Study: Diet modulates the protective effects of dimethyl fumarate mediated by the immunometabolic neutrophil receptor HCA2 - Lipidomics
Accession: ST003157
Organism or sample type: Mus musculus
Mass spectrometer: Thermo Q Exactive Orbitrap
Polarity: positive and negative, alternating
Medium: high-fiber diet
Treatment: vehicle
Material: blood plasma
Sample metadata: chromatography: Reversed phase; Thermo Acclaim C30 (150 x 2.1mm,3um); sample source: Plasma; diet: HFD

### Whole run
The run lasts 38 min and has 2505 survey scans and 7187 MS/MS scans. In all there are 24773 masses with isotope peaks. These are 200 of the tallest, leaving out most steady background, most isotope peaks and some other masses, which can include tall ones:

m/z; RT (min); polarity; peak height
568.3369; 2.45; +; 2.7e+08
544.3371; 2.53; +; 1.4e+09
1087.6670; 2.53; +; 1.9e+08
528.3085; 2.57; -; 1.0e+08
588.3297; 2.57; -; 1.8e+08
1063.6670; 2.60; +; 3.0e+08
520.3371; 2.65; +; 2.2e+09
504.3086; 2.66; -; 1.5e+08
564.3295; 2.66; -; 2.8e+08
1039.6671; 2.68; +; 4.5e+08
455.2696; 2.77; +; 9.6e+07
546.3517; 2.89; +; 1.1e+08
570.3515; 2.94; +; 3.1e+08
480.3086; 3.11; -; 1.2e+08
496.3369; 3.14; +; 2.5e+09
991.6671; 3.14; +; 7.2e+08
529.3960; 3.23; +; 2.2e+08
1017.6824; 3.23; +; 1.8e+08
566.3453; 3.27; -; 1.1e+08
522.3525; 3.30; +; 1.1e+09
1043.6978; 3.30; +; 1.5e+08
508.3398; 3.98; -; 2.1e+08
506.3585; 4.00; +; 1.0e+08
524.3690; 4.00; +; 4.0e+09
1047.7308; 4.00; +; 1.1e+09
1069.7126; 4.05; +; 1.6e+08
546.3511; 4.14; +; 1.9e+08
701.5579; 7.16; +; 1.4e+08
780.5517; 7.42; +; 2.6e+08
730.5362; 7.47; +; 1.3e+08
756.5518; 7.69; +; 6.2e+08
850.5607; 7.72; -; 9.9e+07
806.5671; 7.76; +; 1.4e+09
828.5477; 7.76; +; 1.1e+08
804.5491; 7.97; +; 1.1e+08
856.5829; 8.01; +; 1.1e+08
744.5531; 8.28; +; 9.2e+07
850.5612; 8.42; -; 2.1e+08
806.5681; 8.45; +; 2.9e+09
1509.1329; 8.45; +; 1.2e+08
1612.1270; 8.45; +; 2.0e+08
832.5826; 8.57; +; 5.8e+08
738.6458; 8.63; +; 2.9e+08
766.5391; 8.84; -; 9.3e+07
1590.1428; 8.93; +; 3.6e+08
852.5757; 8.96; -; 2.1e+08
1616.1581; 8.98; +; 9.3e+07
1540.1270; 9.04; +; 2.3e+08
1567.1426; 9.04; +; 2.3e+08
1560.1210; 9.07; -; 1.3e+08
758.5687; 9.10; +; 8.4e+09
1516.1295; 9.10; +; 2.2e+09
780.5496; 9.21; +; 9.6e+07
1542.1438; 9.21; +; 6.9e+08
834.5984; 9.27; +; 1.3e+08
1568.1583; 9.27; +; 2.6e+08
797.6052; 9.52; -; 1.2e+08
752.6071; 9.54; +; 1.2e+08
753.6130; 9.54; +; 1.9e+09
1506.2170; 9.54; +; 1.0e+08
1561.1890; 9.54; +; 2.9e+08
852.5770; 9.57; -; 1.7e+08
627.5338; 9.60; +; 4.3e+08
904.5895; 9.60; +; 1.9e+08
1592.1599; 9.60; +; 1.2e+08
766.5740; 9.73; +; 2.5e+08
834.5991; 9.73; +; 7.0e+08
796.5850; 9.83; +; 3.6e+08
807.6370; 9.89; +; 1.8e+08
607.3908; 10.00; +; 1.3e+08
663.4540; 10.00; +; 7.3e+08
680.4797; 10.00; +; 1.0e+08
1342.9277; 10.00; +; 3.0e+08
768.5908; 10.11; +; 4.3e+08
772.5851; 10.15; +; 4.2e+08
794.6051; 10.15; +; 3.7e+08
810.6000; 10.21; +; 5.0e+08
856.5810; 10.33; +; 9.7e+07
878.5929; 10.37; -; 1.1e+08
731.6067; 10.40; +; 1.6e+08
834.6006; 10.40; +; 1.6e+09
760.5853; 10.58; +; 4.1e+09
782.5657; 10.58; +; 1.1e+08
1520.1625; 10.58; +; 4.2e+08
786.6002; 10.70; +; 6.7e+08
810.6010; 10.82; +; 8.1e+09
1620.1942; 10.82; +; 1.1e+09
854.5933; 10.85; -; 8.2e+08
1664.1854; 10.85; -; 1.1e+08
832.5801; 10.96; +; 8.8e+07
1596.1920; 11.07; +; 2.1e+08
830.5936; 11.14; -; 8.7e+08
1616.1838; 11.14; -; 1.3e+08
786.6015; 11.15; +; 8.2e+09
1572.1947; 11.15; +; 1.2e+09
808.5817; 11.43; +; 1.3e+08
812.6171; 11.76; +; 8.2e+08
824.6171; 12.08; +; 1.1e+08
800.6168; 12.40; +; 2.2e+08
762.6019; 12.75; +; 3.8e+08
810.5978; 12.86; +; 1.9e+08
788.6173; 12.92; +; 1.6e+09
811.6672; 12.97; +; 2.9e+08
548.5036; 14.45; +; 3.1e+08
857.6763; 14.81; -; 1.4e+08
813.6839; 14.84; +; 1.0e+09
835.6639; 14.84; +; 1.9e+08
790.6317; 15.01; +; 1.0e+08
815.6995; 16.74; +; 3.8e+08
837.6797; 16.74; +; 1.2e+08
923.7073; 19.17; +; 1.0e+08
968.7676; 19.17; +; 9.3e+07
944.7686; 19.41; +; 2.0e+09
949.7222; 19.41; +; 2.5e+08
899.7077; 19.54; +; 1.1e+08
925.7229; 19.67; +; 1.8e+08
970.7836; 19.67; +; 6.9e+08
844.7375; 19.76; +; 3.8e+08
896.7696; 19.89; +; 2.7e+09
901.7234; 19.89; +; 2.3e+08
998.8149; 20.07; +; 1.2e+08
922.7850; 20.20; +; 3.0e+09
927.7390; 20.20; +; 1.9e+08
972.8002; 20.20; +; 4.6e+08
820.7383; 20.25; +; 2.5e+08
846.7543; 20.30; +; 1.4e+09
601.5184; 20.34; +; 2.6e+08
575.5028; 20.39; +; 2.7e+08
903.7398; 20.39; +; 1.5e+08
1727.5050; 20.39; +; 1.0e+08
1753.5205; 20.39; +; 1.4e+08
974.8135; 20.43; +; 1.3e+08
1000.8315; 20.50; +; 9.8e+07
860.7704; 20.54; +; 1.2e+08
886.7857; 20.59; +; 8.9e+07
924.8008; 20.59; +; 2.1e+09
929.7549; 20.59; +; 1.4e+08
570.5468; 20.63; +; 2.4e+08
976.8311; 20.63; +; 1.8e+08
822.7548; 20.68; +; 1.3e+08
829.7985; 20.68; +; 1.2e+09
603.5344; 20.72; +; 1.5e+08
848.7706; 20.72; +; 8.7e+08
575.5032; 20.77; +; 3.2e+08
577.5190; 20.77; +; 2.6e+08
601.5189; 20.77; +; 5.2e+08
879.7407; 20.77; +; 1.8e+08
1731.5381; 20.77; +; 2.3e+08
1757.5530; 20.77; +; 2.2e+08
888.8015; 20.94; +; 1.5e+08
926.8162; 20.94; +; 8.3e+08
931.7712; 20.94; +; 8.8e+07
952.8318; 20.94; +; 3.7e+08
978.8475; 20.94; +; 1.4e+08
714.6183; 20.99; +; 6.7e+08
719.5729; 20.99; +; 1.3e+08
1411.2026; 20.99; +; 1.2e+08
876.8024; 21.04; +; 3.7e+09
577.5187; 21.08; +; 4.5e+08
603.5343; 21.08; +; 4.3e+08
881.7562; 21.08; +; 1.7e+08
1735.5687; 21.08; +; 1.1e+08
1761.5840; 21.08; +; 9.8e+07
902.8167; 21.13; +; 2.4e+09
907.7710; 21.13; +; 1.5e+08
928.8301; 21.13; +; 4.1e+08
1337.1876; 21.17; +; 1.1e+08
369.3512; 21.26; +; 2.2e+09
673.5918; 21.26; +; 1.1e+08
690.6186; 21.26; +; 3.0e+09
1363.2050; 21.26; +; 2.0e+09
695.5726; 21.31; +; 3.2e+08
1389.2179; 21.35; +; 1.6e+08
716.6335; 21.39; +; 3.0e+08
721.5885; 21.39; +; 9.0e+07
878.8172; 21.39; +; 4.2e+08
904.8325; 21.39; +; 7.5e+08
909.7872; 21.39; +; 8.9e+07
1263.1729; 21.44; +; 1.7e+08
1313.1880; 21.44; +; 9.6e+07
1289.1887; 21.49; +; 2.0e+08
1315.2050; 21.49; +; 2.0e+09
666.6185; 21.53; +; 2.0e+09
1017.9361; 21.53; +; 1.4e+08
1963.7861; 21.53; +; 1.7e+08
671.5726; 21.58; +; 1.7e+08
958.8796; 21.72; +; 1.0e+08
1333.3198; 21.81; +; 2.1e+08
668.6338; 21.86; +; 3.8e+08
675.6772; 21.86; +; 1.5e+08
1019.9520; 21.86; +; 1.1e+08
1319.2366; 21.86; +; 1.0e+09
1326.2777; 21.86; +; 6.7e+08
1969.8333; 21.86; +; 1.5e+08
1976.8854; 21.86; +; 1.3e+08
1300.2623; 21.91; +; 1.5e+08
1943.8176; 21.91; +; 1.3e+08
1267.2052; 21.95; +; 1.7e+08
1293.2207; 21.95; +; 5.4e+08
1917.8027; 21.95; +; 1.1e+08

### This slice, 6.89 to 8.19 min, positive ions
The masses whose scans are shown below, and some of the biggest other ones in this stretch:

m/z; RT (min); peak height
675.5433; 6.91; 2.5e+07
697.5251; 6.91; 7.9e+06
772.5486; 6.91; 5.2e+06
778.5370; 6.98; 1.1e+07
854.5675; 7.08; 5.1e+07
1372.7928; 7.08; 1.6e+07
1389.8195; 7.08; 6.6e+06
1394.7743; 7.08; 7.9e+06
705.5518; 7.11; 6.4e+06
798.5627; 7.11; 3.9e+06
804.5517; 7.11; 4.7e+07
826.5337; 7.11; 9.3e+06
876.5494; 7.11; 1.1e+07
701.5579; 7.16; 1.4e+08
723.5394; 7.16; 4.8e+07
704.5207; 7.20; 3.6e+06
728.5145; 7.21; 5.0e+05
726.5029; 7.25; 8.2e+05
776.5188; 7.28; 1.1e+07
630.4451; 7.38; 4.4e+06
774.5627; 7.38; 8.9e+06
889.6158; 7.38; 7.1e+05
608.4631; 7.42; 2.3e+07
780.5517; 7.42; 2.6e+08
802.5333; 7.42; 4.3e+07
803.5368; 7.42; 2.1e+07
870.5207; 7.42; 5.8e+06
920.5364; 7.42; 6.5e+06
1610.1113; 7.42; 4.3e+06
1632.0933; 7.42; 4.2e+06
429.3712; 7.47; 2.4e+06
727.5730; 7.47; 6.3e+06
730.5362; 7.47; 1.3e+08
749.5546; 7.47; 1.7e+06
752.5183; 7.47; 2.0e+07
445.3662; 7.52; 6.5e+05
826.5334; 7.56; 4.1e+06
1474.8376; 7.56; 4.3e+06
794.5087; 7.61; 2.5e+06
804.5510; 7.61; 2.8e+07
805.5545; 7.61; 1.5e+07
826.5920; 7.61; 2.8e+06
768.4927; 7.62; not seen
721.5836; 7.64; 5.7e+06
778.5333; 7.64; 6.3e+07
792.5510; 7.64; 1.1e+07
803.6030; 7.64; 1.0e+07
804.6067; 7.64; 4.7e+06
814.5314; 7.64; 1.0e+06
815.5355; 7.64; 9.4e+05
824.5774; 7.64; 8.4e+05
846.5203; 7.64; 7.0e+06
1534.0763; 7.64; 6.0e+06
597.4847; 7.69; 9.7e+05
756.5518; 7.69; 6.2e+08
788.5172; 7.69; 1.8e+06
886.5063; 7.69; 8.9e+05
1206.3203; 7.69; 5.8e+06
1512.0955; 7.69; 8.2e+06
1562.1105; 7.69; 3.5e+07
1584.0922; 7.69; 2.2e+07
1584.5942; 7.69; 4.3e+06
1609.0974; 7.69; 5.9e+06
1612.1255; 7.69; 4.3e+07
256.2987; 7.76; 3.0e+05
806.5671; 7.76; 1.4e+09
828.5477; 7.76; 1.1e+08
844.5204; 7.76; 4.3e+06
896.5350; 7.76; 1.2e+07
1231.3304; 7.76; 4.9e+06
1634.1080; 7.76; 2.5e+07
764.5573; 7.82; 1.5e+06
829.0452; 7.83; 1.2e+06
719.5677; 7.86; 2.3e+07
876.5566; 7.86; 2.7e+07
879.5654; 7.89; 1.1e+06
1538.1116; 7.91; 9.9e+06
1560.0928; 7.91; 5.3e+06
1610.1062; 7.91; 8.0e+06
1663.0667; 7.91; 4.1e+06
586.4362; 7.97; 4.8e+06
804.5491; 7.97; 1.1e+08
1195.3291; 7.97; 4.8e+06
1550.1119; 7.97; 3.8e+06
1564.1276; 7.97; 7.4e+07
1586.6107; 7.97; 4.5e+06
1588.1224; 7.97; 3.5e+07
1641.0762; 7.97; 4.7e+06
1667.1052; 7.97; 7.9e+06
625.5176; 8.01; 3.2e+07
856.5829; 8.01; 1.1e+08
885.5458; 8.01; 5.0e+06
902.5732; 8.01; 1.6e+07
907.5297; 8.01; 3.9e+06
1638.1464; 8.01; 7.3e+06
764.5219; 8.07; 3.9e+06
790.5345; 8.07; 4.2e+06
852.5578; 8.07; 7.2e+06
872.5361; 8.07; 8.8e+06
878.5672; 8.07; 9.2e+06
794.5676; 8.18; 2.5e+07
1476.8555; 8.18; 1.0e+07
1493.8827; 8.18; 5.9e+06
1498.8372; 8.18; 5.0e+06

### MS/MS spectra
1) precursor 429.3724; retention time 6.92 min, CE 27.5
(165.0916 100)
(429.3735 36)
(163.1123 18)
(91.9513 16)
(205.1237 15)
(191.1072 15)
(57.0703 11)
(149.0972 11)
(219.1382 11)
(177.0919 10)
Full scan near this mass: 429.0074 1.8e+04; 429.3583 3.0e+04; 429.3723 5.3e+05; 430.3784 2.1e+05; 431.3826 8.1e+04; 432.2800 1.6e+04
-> Composition C29H49O2+; not identified further. (p = 0.99). Class: Prenol lipids.
Peak formulas, by exact mass:
  57.0703 C4H9+
  149.0972 C10H13O+
  163.1123 C11H15O+
  165.0916 C10H13O2+
  177.0919 C11H13O2+
  191.1072 C12H15O2+
  205.1237 C13H17O2+
  219.1382 C14H19O2+
  429.3735 C29H49O2+ (precursor)
Ranked candidates:
  Cc1c(C)c2c(c(C)c1O)C=CC(C)(CCCC(C)CCCC(C)CCCC(C)C)O2 as [M+H]+ (12%)
  Tocopherylquinone, CC1=C(C)C(=O)C(CCC(C)(O)CCCC(C)CCCC(C)CCCC(C)C)=C(C)C1=O as [M+H-H2O]+ (9%)
  Cc1c(C)c2c(c(C)c1O)CCC(C)(CCCC(C)CCCC(C)CCCC(C)(C)O)O2 as [M+H-H2O]+ (4%)
  13-hydroxy-alpha-tocopherol, Cc1c(C)c2c(c(C)c1O)CCC(C)(CCCC(C)CCCC(C)CCCC(C)CO)O2 as [M+H-H2O]+ (3%)
  something else (72%)

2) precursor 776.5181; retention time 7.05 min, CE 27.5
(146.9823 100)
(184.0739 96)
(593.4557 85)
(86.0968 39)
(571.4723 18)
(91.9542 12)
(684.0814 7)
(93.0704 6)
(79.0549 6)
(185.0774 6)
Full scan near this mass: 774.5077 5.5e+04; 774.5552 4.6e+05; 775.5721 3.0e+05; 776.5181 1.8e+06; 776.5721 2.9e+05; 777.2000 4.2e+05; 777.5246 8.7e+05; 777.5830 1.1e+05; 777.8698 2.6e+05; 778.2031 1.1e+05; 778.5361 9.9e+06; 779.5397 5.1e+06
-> Composition C42H76NNaO8P+; not identified further. (p = 0.99). Class: Glycerophospholipids.
Peak formulas, by exact mass:
  79.0549 C6H7+
  86.0968 C5H12N+
  93.0704 C7H9+
  146.9823 C2H5NaO4P+

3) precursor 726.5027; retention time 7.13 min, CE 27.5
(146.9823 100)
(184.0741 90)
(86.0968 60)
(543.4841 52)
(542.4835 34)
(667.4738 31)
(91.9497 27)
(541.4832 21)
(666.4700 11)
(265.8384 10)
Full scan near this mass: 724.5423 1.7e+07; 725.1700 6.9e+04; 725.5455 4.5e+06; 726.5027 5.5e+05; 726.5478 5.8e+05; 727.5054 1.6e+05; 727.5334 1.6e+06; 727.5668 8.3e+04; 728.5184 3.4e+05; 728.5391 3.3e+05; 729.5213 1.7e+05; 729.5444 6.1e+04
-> Composition C38H74NNaO8P+; not identified further. (p = 0.97).
Peak formulas, by exact mass:
  86.0968 C5H12N+
  146.9823 C2H5NaO4P+
  541.4832 C33H65O5+

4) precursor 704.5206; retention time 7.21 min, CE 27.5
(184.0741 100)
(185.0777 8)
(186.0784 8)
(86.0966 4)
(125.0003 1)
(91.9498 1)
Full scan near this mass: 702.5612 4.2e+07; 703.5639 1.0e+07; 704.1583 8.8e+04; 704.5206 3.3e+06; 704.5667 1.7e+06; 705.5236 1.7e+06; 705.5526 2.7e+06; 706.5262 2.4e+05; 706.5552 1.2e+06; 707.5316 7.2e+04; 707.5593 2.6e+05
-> Lipid: PC 30:1 (C38H74NO8P, [M+H]+).
Peak formulas, by exact mass:
  184.0741 C5H15NO4P+

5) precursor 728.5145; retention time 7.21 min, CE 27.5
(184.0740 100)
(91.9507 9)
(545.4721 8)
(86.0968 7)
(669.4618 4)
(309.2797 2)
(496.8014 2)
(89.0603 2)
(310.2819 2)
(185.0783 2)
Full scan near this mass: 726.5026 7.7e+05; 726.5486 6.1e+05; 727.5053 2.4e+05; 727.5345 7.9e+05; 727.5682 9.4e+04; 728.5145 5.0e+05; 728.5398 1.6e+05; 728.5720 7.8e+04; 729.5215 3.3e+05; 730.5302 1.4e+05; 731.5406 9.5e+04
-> Tentative composition C38H74NNaO8P+. The selected precursor is its M+2 isotope peak. (p = 0.67)

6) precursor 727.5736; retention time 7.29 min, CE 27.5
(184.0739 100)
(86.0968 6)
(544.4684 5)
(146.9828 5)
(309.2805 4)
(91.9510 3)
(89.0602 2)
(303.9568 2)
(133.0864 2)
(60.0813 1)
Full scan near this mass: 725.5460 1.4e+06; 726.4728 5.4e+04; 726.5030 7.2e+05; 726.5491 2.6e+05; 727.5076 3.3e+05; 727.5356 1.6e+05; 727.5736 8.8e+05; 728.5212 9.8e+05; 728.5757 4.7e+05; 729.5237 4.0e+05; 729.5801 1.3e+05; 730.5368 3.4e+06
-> Ion C41H80N2O6P+, likely [M+H]+ of C41H79N2O6P; structure open. (p = 0.95). Class: Sphingolipids.
Peak formulas, by exact mass:
  86.0968 C5H12N+
  184.0739 C5H15NO4P+

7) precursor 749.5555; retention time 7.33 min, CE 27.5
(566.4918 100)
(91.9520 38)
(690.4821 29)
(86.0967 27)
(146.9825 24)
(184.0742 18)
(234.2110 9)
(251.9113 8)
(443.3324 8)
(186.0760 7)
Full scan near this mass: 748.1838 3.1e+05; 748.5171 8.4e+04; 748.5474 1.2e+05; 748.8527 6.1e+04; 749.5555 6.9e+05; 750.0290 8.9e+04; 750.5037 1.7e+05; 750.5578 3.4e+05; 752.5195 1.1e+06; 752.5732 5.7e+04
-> Elutes with scan 6, and the two masses fit one molecule, C41H79N2O6P, as [M+H]+ there and [M+Na]+ here. Lipid SM 36:3;O2 (C41H79N2O6P, [M+Na]+); chains and positions are not fixed. (p = 0.97).
Peak formulas, by exact mass:
  86.0967 C5H12N+
  146.9825 C2H5NaO4P+
  690.4821 C38H70NNaO6P+ (C3H9N lost)

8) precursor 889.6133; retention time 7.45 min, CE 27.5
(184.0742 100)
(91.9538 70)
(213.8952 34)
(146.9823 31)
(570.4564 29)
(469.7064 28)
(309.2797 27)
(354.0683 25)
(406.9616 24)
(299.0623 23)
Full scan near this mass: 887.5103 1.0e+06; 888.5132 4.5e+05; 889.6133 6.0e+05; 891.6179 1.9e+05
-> No formula scored well. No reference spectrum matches.

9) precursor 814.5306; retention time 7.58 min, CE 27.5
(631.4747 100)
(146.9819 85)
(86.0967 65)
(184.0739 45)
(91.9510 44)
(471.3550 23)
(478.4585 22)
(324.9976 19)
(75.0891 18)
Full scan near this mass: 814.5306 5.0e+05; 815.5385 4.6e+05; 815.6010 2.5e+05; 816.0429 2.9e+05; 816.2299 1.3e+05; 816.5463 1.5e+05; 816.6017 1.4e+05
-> Ion C45H78NNaO8P+, likely [M+Na]+ of C45H78NO8P; structure open. This scan alone may not settle the call. (p = 0.88).
Peak formulas, by exact mass:
  86.0967 C5H12N+
  146.9819 C2H5NaO4P+

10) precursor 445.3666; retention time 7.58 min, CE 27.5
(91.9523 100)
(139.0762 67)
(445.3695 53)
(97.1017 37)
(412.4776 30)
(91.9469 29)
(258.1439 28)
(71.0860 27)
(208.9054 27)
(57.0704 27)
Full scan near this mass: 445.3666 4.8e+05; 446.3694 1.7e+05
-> Tentative composition C29H49O3+. This scan alone may not settle the call.

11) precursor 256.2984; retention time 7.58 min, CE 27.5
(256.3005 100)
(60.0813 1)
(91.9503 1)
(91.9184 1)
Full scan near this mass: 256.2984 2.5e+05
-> Tentative composition C17H38N+.

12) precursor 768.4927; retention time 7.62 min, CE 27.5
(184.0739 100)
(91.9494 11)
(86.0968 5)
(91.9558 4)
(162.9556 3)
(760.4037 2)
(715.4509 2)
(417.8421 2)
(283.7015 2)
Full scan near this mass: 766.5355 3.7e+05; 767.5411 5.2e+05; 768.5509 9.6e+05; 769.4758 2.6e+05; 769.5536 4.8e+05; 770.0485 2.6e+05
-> Tentative composition C40H76KNO8P+. Another ion of the same compound would help confirm this. (p = 0.64).
Peak formulas, by exact mass:
  86.0968 C5H12N+

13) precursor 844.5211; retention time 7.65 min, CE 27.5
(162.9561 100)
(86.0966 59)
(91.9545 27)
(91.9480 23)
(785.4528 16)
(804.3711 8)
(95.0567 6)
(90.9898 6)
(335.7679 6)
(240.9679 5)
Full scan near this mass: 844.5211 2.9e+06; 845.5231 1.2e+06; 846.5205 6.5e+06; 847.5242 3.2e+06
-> Losses from the precursor: C3H9N to 785.4528. By mass alone: 86.0966 C5H12N+. Possible markers: 86.0966 (leucine or isoleucine immonium). No formula scored well. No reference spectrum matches.

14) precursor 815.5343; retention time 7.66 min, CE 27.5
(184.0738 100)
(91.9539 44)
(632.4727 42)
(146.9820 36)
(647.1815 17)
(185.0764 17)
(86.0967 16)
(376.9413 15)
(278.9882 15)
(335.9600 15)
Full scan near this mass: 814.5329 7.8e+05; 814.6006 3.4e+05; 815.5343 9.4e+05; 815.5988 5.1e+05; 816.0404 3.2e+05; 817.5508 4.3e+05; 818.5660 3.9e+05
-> Tentative composition C45H78NNaO8P+. (p = 0.89) Class: Glycerophospholipids. The selected precursor is its M+1 isotope peak.

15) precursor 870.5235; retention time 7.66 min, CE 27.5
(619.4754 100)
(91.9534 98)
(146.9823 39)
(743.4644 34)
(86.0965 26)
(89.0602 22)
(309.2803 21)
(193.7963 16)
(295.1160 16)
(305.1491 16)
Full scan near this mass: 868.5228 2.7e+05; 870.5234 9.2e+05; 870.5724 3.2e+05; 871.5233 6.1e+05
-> By mass alone: 89.0602 C4H9O2+, 86.0965 C5H12N+. Possible markers: 89.0602 (polyethylene glycol unit), 86.0965 (leucine or isoleucine immonium). No formula scored well. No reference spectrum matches.

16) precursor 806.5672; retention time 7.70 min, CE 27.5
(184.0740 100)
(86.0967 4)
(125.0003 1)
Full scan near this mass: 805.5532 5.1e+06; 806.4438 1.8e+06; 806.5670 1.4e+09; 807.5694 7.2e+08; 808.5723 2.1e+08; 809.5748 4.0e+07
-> Lipid PC 38:6 (C46H80NO8P, [M+H]+); chains and positions are not fixed. (p = 0.96).
Peak formulas, by exact mass:
  86.0967 C5H12N+
  184.0740 C5H15NO4P+

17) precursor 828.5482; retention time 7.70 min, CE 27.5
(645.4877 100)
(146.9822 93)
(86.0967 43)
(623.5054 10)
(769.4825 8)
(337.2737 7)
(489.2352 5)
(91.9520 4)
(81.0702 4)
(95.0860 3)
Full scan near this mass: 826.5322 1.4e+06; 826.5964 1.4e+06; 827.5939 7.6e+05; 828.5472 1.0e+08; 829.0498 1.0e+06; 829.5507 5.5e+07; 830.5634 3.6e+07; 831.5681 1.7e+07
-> Appears at about the same time as scan 16, and together they fit one molecule, C46H80NO8P, as [M+H]+ there and [M+Na]+ here. The ion is then C46H80NNaO8P+.
Peak formulas, by exact mass:
  86.0967 C5H12N+
  146.9822 C2H5NaO4P+
  769.4825 C43H71NaO8P+ (C3H9N lost)

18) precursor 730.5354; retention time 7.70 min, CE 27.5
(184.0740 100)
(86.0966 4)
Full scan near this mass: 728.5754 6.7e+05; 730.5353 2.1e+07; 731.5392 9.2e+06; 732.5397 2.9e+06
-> Ion C40H77NO8P+, likely [M+H]+ of C40H76NO8P; structure open. (p = 0.88). Class: Glycerophospholipids.
Peak formulas, by exact mass:
  86.0966 C5H12N+
  184.0740 C5H15NO4P+

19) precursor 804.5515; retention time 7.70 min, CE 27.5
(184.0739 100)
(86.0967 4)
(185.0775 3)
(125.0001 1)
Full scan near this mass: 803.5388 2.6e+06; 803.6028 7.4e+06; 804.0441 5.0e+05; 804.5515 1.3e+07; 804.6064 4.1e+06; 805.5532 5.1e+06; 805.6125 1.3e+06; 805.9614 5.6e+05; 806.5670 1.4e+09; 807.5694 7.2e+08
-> Lipid PC 38:7 (C46H78NO8P, [M+H]+); chains and positions are not fixed. (p = 1.00).
Peak formulas, by exact mass:
  86.0967 C5H12N+
  184.0739 C5H15NO4P+

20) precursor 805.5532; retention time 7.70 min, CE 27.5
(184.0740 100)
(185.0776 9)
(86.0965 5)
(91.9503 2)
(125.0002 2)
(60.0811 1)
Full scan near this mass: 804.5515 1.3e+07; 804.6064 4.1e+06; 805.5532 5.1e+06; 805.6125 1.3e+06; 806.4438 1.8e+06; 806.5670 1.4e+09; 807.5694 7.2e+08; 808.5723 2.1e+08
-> Probably PC 38:7, C46H78NO8P, as [M+H]+. The selected precursor is its M+1 isotope peak. (p = 0.82)

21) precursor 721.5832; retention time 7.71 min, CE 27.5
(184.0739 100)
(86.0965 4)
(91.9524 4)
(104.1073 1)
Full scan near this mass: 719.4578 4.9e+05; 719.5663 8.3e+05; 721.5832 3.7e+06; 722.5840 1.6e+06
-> Ion C39H82N2O7P+, likely [M+H]+ of C39H81N2O7P; structure open. (p = 0.84).
Peak formulas, by exact mass:
  184.0739 C5H15NO4P+

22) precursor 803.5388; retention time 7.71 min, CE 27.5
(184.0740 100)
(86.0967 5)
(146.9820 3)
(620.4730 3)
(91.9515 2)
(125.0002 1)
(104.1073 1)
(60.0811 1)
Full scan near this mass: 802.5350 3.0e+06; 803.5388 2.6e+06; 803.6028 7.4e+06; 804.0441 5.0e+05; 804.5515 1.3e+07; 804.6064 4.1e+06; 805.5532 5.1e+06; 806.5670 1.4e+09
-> Composition C44H78NNaO8P+; not identified further. The selected precursor is its M+1 isotope peak. (p = 0.97) The spectrum may be mixed.

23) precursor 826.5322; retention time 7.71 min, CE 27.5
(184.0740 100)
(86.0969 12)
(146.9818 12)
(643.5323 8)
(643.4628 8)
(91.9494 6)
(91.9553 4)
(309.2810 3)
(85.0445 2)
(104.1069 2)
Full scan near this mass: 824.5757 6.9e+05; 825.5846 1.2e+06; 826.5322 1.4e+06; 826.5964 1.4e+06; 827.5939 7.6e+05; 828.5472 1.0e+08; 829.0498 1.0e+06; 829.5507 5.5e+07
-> Elutes with scan 19, and together they fit one molecule, C46H78NO8P, as [M+H]+ there and [M+Na]+ here. That would make the ion C46H78NNaO8P+.
Peak formulas, by exact mass:
  86.0969 C5H12N+
  146.9818 C2H5NaO4P+

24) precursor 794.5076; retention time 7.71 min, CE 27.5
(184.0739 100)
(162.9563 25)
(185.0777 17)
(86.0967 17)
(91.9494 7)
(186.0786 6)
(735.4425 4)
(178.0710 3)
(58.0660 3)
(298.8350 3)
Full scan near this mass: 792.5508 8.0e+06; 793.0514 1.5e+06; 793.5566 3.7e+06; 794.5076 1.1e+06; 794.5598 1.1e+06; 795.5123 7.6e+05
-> Probably PC 34:3, C42H78NO8P, as [M+K]+. Another ion of the same compound would help confirm this. (p = 0.86) The spectrum may be mixed.
Peak formulas, by exact mass:
  86.0967 C5H12N+
  162.9563 C2H5KO4P+
  735.4425 C39H69KO8P+ (C3H9N lost)

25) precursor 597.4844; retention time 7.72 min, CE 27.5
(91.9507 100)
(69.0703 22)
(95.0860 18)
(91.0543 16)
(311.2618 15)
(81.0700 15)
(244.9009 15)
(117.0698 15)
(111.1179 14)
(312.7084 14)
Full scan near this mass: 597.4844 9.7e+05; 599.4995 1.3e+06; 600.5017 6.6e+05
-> By mass alone: 117.0698 C9H9+, 111.1179 C8H15+, 95.0860 C7H11+, 91.0543 C7H7+, 81.0700 C6H9+, 69.0703 C5H9+. Possible markers: 91.0543 (benzyl or tropylium). No formula scored well. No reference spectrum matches.

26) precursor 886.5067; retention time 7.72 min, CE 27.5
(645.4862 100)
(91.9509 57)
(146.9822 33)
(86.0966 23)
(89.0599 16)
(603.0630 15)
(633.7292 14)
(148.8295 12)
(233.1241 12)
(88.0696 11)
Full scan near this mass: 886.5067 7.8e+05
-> By mass alone: 89.0599 C4H9O2+, 86.0966 C5H12N+. Possible markers: 89.0599 (polyethylene glycol unit), 86.0966 (leucine or isoleucine immonium). No formula scored well. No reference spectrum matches.

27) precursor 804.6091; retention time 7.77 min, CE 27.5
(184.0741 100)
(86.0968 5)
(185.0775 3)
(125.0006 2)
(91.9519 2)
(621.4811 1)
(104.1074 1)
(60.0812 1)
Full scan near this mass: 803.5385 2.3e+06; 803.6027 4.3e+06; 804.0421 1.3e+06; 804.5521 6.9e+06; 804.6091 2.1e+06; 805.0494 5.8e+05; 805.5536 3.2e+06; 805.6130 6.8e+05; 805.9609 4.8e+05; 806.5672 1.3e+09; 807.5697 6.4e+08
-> Ion C44H87NO9P+, likely [M+H]+ of C44H86NO9P; structure open. (p = 0.74) Class: Glycerophospholipids. The spectrum may be mixed.
Peak formulas, by exact mass:
  86.0968 C5H12N+
  184.0741 C5H15NO4P+

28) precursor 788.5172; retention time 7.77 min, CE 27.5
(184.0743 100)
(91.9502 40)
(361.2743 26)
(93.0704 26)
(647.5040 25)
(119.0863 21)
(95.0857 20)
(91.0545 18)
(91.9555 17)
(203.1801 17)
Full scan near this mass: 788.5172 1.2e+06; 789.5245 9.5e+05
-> Tentative composition C45H75NO8P+. (p = 0.81). Class: Glycerophospholipids.
Peak formulas, by exact mass:
  91.0545 C7H7+
  93.0704 C7H9+
  95.0857 C7H11+
  119.0863 C9H11+
  184.0743 C5H15NO4P+
  203.1801 C15H23+
  361.2743 C23H37O3+

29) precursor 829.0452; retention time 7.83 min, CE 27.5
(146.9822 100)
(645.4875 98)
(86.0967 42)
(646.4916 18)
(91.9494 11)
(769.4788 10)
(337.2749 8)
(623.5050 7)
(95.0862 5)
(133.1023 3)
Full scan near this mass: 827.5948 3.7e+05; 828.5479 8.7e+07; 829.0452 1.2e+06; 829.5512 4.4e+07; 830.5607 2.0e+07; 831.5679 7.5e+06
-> By mass alone: 95.0862 C7H11+, 86.0967 C5H12N+. No formula scored well. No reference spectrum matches. The spectrum may be mixed.

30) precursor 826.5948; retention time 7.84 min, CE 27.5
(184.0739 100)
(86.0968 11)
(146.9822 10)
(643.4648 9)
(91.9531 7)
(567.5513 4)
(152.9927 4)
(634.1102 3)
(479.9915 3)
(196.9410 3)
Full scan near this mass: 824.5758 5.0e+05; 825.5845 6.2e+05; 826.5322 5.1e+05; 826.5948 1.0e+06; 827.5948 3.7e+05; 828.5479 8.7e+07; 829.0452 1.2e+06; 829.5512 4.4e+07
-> Tentative composition C44H86NNaO9P+. (p = 0.79). Class: Glycerophospholipids. Another ion of the same compound would help confirm this.
Peak formulas, by exact mass:
  86.0968 C5H12N+
  146.9822 C2H5NaO4P+

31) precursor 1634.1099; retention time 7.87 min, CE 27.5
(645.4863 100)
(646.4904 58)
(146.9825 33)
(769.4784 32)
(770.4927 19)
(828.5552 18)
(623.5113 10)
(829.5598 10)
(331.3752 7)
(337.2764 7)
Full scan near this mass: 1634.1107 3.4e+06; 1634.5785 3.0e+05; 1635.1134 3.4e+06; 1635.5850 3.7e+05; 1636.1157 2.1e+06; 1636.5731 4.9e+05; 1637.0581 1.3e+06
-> Tentative composition C92H160N2NaO16P2+. Another ion of the same compound would help confirm this. Much of the strong signal is not assigned to this ion.

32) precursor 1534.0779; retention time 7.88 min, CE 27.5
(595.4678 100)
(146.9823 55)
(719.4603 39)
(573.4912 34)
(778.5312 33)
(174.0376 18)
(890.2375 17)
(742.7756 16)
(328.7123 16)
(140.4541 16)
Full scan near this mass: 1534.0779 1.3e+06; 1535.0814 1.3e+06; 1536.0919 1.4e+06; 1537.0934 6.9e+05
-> Appears at about the same time as scan 24, and the two masses fit one molecule, C42H78NO8P, as [M+K]+ there and [2M+Na]+ here. The ion is then C84H156N2NaO16P2+.

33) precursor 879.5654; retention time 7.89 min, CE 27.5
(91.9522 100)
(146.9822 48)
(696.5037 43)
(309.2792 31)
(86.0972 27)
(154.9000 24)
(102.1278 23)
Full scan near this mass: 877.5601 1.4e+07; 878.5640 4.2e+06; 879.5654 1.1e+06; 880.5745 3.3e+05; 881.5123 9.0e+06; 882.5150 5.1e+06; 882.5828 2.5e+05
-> Tentative composition C50H82NNaO8P+. (p = 0.75) Class: Glycerophospholipids. The selected precursor is its M+1 isotope peak.

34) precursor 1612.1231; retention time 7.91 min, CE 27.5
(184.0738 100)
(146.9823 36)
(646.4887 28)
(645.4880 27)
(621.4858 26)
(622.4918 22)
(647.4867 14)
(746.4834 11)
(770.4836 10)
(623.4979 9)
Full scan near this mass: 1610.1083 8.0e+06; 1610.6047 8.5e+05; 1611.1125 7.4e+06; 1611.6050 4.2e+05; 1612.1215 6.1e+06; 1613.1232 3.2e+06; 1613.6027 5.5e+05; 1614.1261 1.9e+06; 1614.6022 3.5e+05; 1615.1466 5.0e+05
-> This mass peaks at the same time as that of scan 16, and together they fit one molecule, C46H80NO8P, as [M+H]+ there and [2M+H]+ here. That would make the ion C92H161N2O16P2+.

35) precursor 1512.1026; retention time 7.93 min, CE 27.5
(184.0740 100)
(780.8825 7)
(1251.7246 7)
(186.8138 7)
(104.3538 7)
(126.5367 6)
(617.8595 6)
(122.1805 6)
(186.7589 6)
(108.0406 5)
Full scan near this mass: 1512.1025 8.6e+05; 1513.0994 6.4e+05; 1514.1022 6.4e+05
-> This mass peaks at the same time as that of scan 24, and the two masses fit one molecule, C42H78NO8P, as [M+K]+ there and [2M+H]+ here. Probably PC 34:3, C42H78NO8P, as [2M+H]+. Another ion of the same compound would help confirm this. (p = 0.88).
Peak formulas, by exact mass:
  184.0740 C5H15NO4P+

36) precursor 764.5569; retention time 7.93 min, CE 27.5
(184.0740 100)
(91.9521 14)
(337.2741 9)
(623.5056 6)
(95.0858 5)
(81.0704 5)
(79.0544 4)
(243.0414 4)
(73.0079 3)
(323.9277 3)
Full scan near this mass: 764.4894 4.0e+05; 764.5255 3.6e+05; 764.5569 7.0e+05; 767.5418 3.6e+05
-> Tentative composition C44H79NO7P+. (p = 0.51) The spectrum may be mixed.
Peak formulas, by exact mass:
  79.0544 C6H7+
  81.0704 C6H9+
  95.0858 C7H11+
  184.0740 C5H15NO4P+
  337.2741 C21H37O3+

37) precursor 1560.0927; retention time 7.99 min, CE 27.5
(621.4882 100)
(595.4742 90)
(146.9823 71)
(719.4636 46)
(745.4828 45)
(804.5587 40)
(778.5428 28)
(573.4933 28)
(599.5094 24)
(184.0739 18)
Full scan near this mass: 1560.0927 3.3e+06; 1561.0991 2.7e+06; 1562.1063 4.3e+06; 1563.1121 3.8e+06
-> Tentative composition C88H157N2O16P2+. Another ion of the same compound would help confirm this. Much of the strong signal is not assigned to this ion.

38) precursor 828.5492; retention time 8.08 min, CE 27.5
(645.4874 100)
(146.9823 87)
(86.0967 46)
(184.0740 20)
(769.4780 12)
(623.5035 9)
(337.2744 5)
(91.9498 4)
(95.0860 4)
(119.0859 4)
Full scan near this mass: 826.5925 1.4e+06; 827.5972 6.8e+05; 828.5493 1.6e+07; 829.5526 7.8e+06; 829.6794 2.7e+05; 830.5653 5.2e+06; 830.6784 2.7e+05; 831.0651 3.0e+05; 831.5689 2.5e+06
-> This mass peaks at the same time as that of scan 16, and the two masses fit one molecule, C46H80NO8P, as [M+H]+ there and [M+Na]+ here. So this ion is probably C46H80NNaO8P+.
Peak formulas, by exact mass:
  86.0967 C5H12N+
  95.0860 C7H11+
  146.9823 C2H5NaO4P+
  769.4780 C43H71NaO8P+ (C3H9N lost)

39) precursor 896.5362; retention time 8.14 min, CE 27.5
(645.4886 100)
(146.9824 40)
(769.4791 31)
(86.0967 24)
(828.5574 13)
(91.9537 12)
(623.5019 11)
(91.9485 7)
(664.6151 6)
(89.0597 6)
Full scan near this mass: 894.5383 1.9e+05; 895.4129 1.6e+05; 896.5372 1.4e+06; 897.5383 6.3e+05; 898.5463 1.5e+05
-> By mass alone: 89.0597 C4H9O2+, 86.0967 C5H12N+. Possible markers: 86.0967 (leucine or isoleucine immonium). No formula scored well. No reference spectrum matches.

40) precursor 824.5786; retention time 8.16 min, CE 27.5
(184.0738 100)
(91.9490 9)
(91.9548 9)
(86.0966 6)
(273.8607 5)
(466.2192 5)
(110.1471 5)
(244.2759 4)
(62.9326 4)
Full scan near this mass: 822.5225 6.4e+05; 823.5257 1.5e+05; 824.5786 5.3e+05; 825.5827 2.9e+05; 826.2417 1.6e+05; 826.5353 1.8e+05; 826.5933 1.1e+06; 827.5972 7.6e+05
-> Ion C46H83NO9P+, likely [M+H]+ of C46H82NO9P; structure open. This scan alone may not settle the call. (p = 0.72).
Peak formulas, by exact mass:
  86.0966 C5H12N+
  184.0738 C5H15NO4P+
  466.2192 C20H37NO9P+

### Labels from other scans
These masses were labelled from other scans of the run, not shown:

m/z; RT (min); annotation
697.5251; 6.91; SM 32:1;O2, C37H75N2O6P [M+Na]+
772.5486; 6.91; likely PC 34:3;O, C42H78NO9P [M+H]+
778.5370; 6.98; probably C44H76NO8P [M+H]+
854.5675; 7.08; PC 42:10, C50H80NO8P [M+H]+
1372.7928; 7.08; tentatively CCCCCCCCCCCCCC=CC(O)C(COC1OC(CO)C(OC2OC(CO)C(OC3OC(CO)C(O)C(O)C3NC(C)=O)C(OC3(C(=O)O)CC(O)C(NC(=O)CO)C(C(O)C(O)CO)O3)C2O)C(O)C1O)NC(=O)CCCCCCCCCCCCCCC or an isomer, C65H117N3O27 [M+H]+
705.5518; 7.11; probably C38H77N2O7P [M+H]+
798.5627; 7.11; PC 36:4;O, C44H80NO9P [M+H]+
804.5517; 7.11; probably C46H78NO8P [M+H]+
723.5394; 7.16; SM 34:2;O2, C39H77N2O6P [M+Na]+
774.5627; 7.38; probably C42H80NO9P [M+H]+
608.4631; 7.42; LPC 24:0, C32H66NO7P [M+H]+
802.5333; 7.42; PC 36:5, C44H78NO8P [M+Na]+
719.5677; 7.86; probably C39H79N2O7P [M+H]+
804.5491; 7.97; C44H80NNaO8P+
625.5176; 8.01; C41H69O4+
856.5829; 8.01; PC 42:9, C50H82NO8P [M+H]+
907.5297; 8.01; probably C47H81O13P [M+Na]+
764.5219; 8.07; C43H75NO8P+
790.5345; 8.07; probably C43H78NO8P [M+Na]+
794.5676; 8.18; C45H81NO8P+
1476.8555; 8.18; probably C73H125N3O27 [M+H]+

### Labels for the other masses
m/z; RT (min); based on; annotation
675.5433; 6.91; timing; probably [M+H]+ of the molecule that gives 697.5251 (SM 32:1;O2)
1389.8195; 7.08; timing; probably [M+NH4]+ of the molecule that gives 1372.7928 (C65H117N3O27)
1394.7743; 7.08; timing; probably [M+Na]+ of the molecule that gives 1372.7928 (C65H117N3O27)
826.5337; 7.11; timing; probably [M+Na]+ of the molecule that gives 804.5517 (C46H78NO8P)
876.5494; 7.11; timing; probably [M+Na]+ of the molecule that gives 854.5675 (PC 42:10)
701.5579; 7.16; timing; probably [M+H]+ of the molecule that gives 723.5394 (SM 34:2;O2)
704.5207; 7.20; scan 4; PC 30:1, C38H74NO8P [M+H]+
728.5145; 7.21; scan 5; perhaps an isotope peak of C38H74NNaO8P+
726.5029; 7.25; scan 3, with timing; probably [M+Na]+ of the molecule that gives 704.5207 (PC 30:1)
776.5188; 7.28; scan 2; C42H76NNaO8P+
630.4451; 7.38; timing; probably [M+Na]+ of the molecule that gives 608.4631 (LPC 24:0)
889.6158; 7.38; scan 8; not assigned
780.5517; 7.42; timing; probably [M+H]+ of the molecule that gives 802.5333 (PC 36:5)
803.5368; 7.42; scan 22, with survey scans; probably an isotope peak of 802.5333
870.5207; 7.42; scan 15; not assigned
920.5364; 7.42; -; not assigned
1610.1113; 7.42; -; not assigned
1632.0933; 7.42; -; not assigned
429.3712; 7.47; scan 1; C29H49O2+
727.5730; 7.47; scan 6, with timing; probably [M+H]+ of the molecule that gives 749.5546 (SM 36:3;O2)
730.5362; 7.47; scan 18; probably C40H76NO8P [M+H]+
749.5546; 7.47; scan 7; SM 36:3;O2, C41H79N2O6P [M+Na]+
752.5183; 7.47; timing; probably [M+Na]+ of the molecule that gives 730.5362 (C40H76NO8P)
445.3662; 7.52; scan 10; tentatively C29H49O3+
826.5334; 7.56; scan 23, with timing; probably [M+Na]+ of the molecule that gives 804.5510 (PC 38:7)
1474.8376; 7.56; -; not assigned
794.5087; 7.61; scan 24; likely PC 34:3, C42H78NO8P [M+K]+ (the spectrum may be mixed)
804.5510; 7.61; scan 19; PC 38:7, C46H78NO8P [M+H]+
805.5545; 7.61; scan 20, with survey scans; probably an isotope peak of 804.5510
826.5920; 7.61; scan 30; tentatively C44H86NNaO9P+
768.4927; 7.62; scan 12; tentatively C40H76KNO8P+ (not in the survey scan, so doubtful)
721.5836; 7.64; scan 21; probably C39H81N2O7P [M+H]+
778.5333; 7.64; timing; probably [M+Na]+ of the molecule that gives 794.5087 (likely PC 34:3)
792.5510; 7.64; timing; probably [M+H]+ of the molecule that gives 814.5314 (C45H78NO8P)
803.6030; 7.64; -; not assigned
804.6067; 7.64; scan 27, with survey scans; probably an isotope peak of 803.6030, and not the ion that its scan alone suggests
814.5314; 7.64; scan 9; probably C45H78NO8P [M+Na]+
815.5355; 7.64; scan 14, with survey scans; probably an isotope peak of 814.5314
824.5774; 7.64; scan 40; probably C46H82NO9P [M+H]+
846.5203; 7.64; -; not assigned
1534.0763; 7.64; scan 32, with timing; probably [2M+Na]+ of the molecule that gives 794.5087 (likely PC 34:3)
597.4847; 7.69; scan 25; not assigned
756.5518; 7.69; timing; probably [M+H]+ of the molecule that gives 794.5087 (likely PC 34:3)
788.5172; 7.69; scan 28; tentatively C45H75NO8P+
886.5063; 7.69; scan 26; not assigned
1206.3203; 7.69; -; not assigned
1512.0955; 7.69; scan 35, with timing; probably [2M+H]+ of the molecule that gives 794.5087 (likely PC 34:3)
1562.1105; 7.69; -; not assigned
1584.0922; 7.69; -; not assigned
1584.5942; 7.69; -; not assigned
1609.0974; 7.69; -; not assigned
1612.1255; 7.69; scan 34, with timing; probably [2M+H]+ of the molecule that gives 806.5671 (PC 38:6)
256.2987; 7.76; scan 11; tentatively C17H38N+
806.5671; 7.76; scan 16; PC 38:6, C46H80NO8P [M+H]+
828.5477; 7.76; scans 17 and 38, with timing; probably [M+Na]+ of the molecule that gives 806.5671 (PC 38:6)
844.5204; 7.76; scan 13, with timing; probably [M+K]+ of the molecule that gives 806.5671 (PC 38:6)
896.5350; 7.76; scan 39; not assigned
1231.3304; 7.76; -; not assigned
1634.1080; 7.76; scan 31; tentatively C92H160N2NaO16P2+ (the spectrum may be mixed)
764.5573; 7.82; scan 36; tentatively C44H79NO7P+ (the spectrum may be mixed)
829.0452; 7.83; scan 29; not assigned
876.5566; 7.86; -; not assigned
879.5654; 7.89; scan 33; perhaps an isotope peak of C50H82NNaO8P+
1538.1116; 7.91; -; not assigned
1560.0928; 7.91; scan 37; tentatively C88H157N2O16P2+ (the spectrum may be mixed)
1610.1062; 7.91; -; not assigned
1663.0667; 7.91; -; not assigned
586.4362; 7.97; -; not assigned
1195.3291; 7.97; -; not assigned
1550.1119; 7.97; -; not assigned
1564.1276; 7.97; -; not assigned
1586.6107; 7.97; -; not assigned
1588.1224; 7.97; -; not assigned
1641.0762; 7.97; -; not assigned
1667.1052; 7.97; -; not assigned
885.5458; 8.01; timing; probably [M+H]+ of the molecule that gives 907.5297 (C47H81O13P)
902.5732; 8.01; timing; probably [M+NH4]+ of the molecule that gives 907.5297 (C47H81O13P)
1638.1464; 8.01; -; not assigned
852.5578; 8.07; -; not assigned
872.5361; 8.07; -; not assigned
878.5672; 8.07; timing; probably [M+Na]+ of the molecule that gives 856.5829 (PC 42:9)
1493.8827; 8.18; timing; probably [M+NH4]+ of the molecule that gives 1476.8555 (C73H125N3O27)
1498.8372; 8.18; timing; probably [M+Na]+ of the molecule that gives 1476.8555 (C73H125N3O27)

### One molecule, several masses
- At 6.91 min, 2 masses probably come from one molecule, SM 32:1;O2 (C37H75N2O6P): 697.5251 [M+Na]+ and 675.5433 [M+H]+.
- At 7.08 min, 2 masses probably come from one molecule, PC 42:10 (C50H80NO8P): 854.5675 [M+H]+ and 876.5494 [M+Na]+.
- At 7.08 min, 3 masses probably come from one molecule, tentatively CCCCCCCCCCCCCC=CC(O)C(COC1OC(CO)C(OC2OC(CO)C(OC3OC(CO)C(O)C(O)C3NC(C)=O)C(OC3(C(=O)O)CC(O)C(NC(=O)CO)C(C(O)C(O)CO)O3)C2O)C(O)C1O)NC(=O)CCCCCCCCCCCCCCC or an isomer (C65H117N3O27): 1372.7928 [M+H]+, 1394.7743 [M+Na]+ and 1389.8195 [M+NH4]+.
- At 7.11 min, 2 masses probably come from one molecule, C46H78NO8P: 804.5517 [M+H]+ and 826.5337 [M+Na]+.
- At 7.16 min, 2 masses probably come from one molecule, SM 34:2;O2 (C39H77N2O6P): 723.5394 [M+Na]+ and 701.5579 [M+H]+.
- At 7.20 min, 2 masses probably come from one molecule, PC 30:1 (C38H74NO8P): 704.5207 [M+H]+ and 726.5029 [M+Na]+.
- At 7.42 min, 2 masses probably come from one molecule, PC 36:5 (C44H78NO8P): 802.5333 [M+Na]+ and 780.5517 [M+H]+.
- At 7.42 min, 2 masses probably come from one molecule, LPC 24:0 (C32H66NO7P): 608.4631 [M+H]+ and 630.4451 [M+Na]+.
- At 7.47 min, 2 masses probably come from one molecule, SM 36:3;O2 (C41H79N2O6P): 749.5546 [M+Na]+ and 727.5730 [M+H]+.
- At 7.47 min, 2 masses probably come from one molecule, C40H76NO8P: 730.5362 [M+H]+ and 752.5183 [M+Na]+.
- At 7.61 min, 2 masses probably come from one molecule, PC 38:7 (C46H78NO8P): 804.5510 [M+H]+ and 826.5334 [M+Na]+.
- At 7.61 min, 5 masses probably come from one molecule, likely PC 34:3 (C42H78NO8P): 794.5087 [M+K]+, 756.5518 [M+H]+, 778.5333 [M+Na]+, 1512.0955 [2M+H]+ and 1534.0763 [2M+Na]+.
- At 7.64 min, 2 masses probably come from one molecule, C45H78NO8P: 814.5314 [M+Na]+ and 792.5510 [M+H]+.
- At 7.76 min, 4 masses probably come from one molecule, PC 38:6 (C46H80NO8P): 806.5671 [M+H]+, 828.5477 [M+Na]+, 844.5204 [M+K]+ and 1612.1255 [2M+H]+.
- At 8.01 min, 2 masses probably come from one molecule, PC 42:9 (C50H82NO8P): 856.5829 [M+H]+ and 878.5672 [M+Na]+.
- At 8.01 min, 3 masses probably come from one molecule, C47H81O13P: 907.5297 [M+Na]+, 885.5458 [M+H]+ and 902.5732 [M+NH4]+.
- At 8.18 min, 3 masses probably come from one molecule, C73H125N3O27: 1476.8555 [M+H]+, 1498.8372 [M+Na]+ and 1493.8827 [M+NH4]+.